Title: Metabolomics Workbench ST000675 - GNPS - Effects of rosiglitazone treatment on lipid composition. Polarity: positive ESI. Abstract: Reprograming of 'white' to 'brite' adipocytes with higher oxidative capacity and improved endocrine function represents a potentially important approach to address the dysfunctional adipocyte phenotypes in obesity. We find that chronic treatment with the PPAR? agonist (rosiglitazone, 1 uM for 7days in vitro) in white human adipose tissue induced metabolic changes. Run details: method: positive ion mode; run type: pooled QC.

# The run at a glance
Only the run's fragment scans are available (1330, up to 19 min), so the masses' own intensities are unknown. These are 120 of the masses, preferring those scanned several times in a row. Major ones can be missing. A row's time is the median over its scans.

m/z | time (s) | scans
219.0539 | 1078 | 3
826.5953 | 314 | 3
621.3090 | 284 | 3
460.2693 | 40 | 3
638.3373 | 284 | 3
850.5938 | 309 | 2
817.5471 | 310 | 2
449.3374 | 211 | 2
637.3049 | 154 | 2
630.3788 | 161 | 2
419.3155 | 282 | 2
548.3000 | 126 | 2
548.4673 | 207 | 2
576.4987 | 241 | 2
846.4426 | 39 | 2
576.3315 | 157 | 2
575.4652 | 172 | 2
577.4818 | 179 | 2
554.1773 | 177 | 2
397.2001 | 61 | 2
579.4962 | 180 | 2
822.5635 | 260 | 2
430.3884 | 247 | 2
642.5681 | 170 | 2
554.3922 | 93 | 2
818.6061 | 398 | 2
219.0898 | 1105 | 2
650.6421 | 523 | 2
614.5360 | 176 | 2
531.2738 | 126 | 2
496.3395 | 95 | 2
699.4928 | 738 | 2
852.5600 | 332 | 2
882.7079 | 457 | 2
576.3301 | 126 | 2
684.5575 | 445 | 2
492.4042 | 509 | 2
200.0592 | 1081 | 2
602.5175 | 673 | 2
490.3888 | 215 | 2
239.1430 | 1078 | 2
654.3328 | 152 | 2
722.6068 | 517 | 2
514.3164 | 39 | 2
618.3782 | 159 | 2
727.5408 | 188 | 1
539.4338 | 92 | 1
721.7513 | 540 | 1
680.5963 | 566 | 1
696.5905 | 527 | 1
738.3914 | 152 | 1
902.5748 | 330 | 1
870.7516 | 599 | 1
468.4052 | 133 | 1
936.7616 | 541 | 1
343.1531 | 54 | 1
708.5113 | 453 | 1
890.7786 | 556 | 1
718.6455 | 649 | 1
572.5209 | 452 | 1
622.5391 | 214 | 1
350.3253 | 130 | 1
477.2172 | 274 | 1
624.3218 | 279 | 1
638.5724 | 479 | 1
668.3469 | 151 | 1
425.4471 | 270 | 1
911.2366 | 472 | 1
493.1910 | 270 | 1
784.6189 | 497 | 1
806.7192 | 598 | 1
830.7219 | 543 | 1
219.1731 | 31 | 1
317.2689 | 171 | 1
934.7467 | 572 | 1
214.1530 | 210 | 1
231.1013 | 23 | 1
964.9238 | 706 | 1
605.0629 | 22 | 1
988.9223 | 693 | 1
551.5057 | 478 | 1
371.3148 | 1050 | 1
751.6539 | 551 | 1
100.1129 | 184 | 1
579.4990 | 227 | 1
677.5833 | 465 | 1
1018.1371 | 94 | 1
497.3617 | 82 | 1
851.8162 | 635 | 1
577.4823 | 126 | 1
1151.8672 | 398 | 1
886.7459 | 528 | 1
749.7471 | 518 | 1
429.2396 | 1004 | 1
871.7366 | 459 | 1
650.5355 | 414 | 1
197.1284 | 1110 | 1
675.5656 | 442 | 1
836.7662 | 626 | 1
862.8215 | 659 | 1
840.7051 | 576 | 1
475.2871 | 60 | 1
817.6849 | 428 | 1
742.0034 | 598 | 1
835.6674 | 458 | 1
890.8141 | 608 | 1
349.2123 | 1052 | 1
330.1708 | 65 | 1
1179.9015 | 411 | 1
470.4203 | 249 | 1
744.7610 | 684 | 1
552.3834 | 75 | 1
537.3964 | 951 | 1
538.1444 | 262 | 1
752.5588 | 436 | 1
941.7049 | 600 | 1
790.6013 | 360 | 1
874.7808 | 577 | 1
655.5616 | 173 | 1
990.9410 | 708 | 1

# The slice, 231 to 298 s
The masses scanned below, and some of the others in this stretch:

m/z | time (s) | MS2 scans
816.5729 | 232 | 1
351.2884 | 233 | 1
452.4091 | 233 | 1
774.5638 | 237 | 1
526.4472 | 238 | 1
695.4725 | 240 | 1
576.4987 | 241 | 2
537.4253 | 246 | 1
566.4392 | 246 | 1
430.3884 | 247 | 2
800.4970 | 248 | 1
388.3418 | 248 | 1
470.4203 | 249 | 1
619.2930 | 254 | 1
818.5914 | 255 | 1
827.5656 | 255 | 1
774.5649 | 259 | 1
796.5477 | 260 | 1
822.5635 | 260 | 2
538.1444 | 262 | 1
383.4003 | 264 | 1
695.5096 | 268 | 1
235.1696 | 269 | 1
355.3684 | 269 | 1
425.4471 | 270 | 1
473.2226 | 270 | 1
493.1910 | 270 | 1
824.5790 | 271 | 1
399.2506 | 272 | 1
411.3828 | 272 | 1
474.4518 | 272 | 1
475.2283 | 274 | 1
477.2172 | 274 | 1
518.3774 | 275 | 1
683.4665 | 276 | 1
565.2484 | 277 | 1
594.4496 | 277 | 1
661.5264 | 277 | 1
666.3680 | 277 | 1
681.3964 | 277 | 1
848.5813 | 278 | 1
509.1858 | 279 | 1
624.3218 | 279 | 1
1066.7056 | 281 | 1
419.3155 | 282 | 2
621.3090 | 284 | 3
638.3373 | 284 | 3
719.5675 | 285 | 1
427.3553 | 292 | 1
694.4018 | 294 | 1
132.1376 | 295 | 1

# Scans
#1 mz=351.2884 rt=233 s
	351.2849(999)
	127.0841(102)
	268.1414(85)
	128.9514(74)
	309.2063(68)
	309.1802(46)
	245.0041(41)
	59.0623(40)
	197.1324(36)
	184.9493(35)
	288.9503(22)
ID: Ion formula probably C20H40NaO3+. Another ion of the same compound would help confirm this.

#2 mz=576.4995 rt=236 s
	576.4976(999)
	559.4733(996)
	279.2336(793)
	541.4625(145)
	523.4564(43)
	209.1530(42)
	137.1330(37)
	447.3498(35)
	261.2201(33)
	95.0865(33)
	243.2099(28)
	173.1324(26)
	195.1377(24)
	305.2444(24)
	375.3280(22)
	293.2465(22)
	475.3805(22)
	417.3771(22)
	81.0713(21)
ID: Likely formula C36H62O4 ([M+NH4]+, ion C36H66NO4+). Estimated probability 0.98. Likely class: Fatty Acyls.
Assigned peaks: m/z 209.1530 C13H21O2+ | m/z 279.2336 C18H31O2+ | m/z 541.4625 C36H61O3+ (H2O + NH3 lost) | m/z 559.4733 C36H63O4+ (NH3 lost) | m/z 576.4976 C36H66NO4+ precursor

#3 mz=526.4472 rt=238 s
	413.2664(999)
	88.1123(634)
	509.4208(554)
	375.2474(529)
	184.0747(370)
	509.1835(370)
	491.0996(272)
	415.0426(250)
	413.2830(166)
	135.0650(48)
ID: Precursor loses NH3 to 509.4208. Low-mass fragments fit 88.1123 C5H14N+.

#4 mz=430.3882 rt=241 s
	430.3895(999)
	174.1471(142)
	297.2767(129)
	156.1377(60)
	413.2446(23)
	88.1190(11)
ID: Composition C25H52NO4+; not identified further. A better scan would help confirm this.

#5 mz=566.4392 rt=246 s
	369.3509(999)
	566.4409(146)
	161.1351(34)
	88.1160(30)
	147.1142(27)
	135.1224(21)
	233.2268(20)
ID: [M+NH4]+ of C33H56O6; a weak lead is cholesteryl galactoside, CC(C)CCCC(C)C1CCC2C3CC=C4CC(OC5OC(CO)C(O)C(O)C5O)CCC4(C)C3CCC12C or something close to it. Estimated probability 0.65. Likely class: Steroids and steroid derivatives.
Assigned peaks: m/z 369.3509 C27H45+ (C6H15NO6 lost) | m/z 566.4409 C33H60NO6+ precursor

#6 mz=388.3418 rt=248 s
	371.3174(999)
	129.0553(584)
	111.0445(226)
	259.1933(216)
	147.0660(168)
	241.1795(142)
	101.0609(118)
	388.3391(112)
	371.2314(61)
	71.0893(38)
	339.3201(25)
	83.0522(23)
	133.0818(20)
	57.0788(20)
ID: Likely Di(2-ethylhexyl) adipate, CCCCC(CC)COC(=O)CCCCC(=O)OCC(CC)CCCC (C22H42O4, [M+NH4]+). Estimated probability 0.85. Likely class: Fatty Acyls.
Ranked candidates for C22H42O4 [M+NH4]+: Di(2-ethylhexyl) adipate, CCCCC(CC)COC(=O)CCCCC(=O)OCC(CC)CCCC, p=85% | Dioctyl adipate, CCCCCCCCOC(=O)CCCCC(=O)OCCCCCCCC, p=7% | other, p=8%
Assigned peaks: m/z 101.0609 C5H9O2+ | m/z 111.0445 C6H7O2+ | m/z 129.0553 C6H9O3+ | m/z 147.0660 C6H11O4+ | m/z 371.3174 C22H43O4+ (NH3 lost) | m/z 388.3391 C22H46NO4+ precursor

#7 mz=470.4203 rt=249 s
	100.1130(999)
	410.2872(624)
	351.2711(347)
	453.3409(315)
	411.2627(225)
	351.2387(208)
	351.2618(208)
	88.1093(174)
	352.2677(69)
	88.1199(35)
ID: Ion formula probably C28H56NO4+.

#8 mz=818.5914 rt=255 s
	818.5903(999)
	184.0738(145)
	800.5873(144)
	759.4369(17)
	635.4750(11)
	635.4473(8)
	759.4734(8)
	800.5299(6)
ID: Ion formula probably C44H85NO10P+. A better scan would help confirm this.

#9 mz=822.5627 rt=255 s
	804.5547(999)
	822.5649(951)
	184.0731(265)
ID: A weak lead: PC 38:6;O, C46H80NO9P, [M+H]+. Estimated probability 0.64.
Assigned peaks: m/z 184.0731 C5H15NO4P+ | m/z 804.5547 C46H79NO8P+ (H2O lost) | m/z 822.5649 C46H81NO9P+ precursor

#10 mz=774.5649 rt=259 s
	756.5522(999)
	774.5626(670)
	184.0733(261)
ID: Likely the lipid PC 34:2;O (C42H80NO9P, [M+H]+). Estimated probability 0.75.
Assigned peaks: m/z 184.0733 C5H15NO4P+ | m/z 756.5522 C42H79NO8P+ (H2O lost) | m/z 774.5626 C42H81NO9P+ precursor

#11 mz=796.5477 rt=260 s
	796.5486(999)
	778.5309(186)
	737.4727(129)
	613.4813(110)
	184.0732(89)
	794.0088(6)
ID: Comes out with scan 10, and together they fit one molecule, C42H80NO9P, as [M+H]+ there and [M+Na]+ here. The ion is then C42H80NNaO9P+.
Assigned peaks: m/z 737.4727 C39H71NaO9P+ (C3H9N lost) | m/z 796.5486 C42H80NNaO9P+ precursor

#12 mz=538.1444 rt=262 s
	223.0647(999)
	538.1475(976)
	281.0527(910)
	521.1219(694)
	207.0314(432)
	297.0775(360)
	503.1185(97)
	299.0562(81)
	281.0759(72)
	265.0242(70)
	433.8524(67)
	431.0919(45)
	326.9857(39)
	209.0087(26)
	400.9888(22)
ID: Likely siloxane background ion. Estimated probability 0.95.

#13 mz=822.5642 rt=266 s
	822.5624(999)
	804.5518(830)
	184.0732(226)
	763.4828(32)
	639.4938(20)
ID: Likely the lipid PC 38:6;O (C46H80NO9P, [M+H]+). Estimated probability 0.83.
Assigned peaks: m/z 184.0732 C5H15NO4P+ | m/z 804.5518 C46H79NO8P+ (H2O lost) | m/z 822.5624 C46H81NO9P+ precursor

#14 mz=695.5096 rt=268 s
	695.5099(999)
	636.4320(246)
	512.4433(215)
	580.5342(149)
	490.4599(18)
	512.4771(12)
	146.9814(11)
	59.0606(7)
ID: Composition C37H73N2NaO6P+; not identified further.

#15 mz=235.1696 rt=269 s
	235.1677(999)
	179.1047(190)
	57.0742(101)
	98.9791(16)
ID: Likely formula C15H22O2 ([M+H]+, ion C15H23O2+).

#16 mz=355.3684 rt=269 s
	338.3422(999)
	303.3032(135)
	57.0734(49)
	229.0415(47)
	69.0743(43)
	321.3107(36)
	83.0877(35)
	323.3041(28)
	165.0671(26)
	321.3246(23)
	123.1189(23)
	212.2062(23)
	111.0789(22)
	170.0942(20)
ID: A weak lead: FA 22:1 amide, C22H43NO, [M+NH4]+. Another ion of the same compound would help confirm this. Estimated probability 0.55.
Assigned peaks: m/z 338.3422 C22H44NO+ (NH3 lost)

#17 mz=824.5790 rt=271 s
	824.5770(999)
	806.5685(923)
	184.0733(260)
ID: A weak lead: PC 38:5;O, C46H82NO9P, [M+H]+. Estimated probability 0.55.
Assigned peaks: m/z 184.0733 C5H15NO4P+ | m/z 806.5685 C46H81NO8P+ (H2O lost) | m/z 824.5770 C46H83NO9P+ precursor

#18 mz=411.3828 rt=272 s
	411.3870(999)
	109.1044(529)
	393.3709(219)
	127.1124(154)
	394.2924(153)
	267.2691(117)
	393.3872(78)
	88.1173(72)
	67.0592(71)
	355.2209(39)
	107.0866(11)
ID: Ion formula probably C26H51O3+. Another ion of the same compound would help confirm this.

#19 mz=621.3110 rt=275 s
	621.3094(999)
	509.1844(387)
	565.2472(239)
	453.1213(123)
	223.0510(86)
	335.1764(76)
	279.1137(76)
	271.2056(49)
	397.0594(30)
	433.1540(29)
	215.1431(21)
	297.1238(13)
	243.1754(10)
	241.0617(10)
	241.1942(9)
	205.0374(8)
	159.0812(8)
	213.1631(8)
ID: Likely formula C33H50O7P2 ([M+H]+, ion C33H51O7P2+). Estimated probability 0.95. Likely class: Benzene and substituted derivatives.
Assigned peaks: m/z 215.1431 C15H19O+ | m/z 271.2056 C19H27O+ | m/z 397.0594 C17H19O7P2+ | m/z 433.1540 C19H31O7P2+ (C14H20 lost) | m/z 453.1213 C21H27O7P2+ (C12H24 lost) | m/z 509.1844 C25H35O7P2+ (C8H16 lost) | m/z 565.2472 C29H43O7P2+ (C4H8 lost) | m/z 621.3094 C33H51O7P2+ precursor

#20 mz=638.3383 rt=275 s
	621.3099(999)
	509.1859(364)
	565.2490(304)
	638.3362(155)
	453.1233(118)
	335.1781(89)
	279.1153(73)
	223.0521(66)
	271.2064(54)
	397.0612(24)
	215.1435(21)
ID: Appears at about the same time as scan 19, and the two masses fit one molecule, C33H50O7P2, as [M+H]+ there and [M+NH4]+ here. So this ion is probably C33H54NO7P2+.
Ranked candidates for C33H50O7P2 [M+NH4]+: CC(C)(C)c1ccc(OP2OCC3(CO2)COP(=O)(Oc2ccc(C(C)(C)C)cc2C(C)(C)C)OC3)c(C(C)(C)C)c1, p=38% | other, p=62%
Assigned peaks: m/z 223.0521 C11H12O3P+ | m/z 271.2064 C19H27O+ | m/z 453.1233 C21H27O7P2+ (C12H27N lost) | m/z 509.1859 C25H35O7P2+ (C8H19N lost) | m/z 565.2490 C29H43O7P2+ (C4H11N lost) | m/z 621.3099 C33H51O7P2+ (NH3 lost) | m/z 638.3362 C33H54NO7P2+ precursor

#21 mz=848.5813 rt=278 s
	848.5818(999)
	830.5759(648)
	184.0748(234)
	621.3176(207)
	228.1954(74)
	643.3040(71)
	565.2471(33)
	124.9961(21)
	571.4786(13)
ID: Likely the lipid PC 40:7;O (C48H82NO9P, [M+H]+). Estimated probability 0.83.
Assigned peaks: m/z 228.1954 C13H26NO2+ | m/z 621.3176 C33H50O9P+ | m/z 830.5759 C48H81NO8P+ (H2O lost) | m/z 848.5818 C48H83NO9P+ precursor

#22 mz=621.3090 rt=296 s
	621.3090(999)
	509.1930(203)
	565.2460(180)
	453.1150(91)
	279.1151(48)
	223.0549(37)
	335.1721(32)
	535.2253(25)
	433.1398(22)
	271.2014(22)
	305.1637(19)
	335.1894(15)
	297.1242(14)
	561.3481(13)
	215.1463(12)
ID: Composition C33H51O7P2+; not identified further. A better scan would help confirm this.

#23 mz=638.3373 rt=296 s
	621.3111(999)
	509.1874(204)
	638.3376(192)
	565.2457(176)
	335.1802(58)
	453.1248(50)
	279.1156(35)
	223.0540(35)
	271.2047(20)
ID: This mass peaks at the same time as that of scan 19, and the two masses fit one molecule, C33H50O7P2, as [M+H]+ there and [M+NH4]+ here. The ion is then C33H54NO7P2+.
Ranked candidates for C33H50O7P2 [M+NH4]+: CC(C)(C)c1ccc(OP2OCC3(CO2)COP(=O)(Oc2ccc(C(C)(C)C)cc2C(C)(C)C)OC3)c(C(C)(C)C)c1, p=38% | other, p=62%
Assigned peaks: m/z 335.1802 C26H23+ | m/z 453.1248 C21H27O7P2+ (C12H27N lost) | m/z 509.1874 C25H35O7P2+ (C8H19N lost) | m/z 565.2457 C29H43O7P2+ (C4H11N lost) | m/z 621.3111 C33H51O7P2+ (NH3 lost) | m/z 638.3376 C33H54NO7P2+ precursor

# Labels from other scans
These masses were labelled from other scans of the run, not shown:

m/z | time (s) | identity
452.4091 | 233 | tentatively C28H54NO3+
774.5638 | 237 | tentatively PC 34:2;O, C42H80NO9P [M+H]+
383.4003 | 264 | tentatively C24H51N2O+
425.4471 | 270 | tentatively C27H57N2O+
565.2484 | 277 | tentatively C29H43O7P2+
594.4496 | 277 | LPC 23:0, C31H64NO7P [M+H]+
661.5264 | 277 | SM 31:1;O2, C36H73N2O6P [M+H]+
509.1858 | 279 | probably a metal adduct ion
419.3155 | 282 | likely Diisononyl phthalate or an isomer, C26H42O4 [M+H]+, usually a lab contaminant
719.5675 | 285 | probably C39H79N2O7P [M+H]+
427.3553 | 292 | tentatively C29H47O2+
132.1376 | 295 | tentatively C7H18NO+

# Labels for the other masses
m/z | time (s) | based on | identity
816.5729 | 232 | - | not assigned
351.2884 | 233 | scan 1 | tentatively C20H40NaO3+
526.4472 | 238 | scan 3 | not assigned
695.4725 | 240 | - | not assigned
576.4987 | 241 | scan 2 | probably C36H62O4 [M+NH4]+
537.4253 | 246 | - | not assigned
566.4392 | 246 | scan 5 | tentatively cholesteryl galactoside or an isomer, C33H56O6 [M+NH4]+
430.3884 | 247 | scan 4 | probably C25H52NO4+
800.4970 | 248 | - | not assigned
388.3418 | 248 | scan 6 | likely Di(2-ethylhexyl) adipate, C22H42O4 [M+NH4]+, usually a lab contaminant
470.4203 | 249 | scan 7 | tentatively C28H56NO4+
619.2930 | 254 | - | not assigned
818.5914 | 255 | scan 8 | tentatively C44H85NO10P+
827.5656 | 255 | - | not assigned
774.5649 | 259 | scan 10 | likely PC 34:2;O, C42H80NO9P [M+H]+
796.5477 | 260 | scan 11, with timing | probably [M+Na]+ of the molecule that gives 774.5649 (likely PC 34:2;O)
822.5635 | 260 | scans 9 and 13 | likely PC 38:6;O, C46H80NO9P [M+H]+
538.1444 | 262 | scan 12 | probably a siloxane background ion
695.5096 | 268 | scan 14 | probably C37H73N2NaO6P+
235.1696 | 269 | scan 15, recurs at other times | probably C15H22O2 [M+H]+ (perhaps background, or a peak's tail)
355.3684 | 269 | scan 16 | tentatively FA 22:1 amide, C22H43NO [M+NH4]+, usually a lab contaminant
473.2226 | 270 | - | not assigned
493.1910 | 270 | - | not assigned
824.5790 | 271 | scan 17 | tentatively PC 38:5;O, C46H82NO9P [M+H]+
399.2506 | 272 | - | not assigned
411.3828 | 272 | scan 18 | tentatively C26H51O3+
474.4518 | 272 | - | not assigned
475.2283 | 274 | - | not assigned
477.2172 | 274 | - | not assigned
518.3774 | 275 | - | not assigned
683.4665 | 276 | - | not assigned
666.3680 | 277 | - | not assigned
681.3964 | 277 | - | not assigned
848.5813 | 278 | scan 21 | likely PC 40:7;O, C48H82NO9P [M+H]+
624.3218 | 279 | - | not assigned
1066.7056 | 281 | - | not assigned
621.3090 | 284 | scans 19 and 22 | probably C33H50O7P2 [M+H]+
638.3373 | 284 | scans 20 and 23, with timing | probably [M+NH4]+ of the molecule that gives 621.3090 (C33H50O7P2)
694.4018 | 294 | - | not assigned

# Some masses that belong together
- At 259 s, 2 masses probably come from one molecule, likely PC 34:2;O (C42H80NO9P): 774.5649 [M+H]+ and 796.5477 [M+Na]+.
- At 284 s, 2 masses probably come from one molecule, C33H50O7P2: 621.3090 [M+H]+ and 638.3373 [M+NH4]+.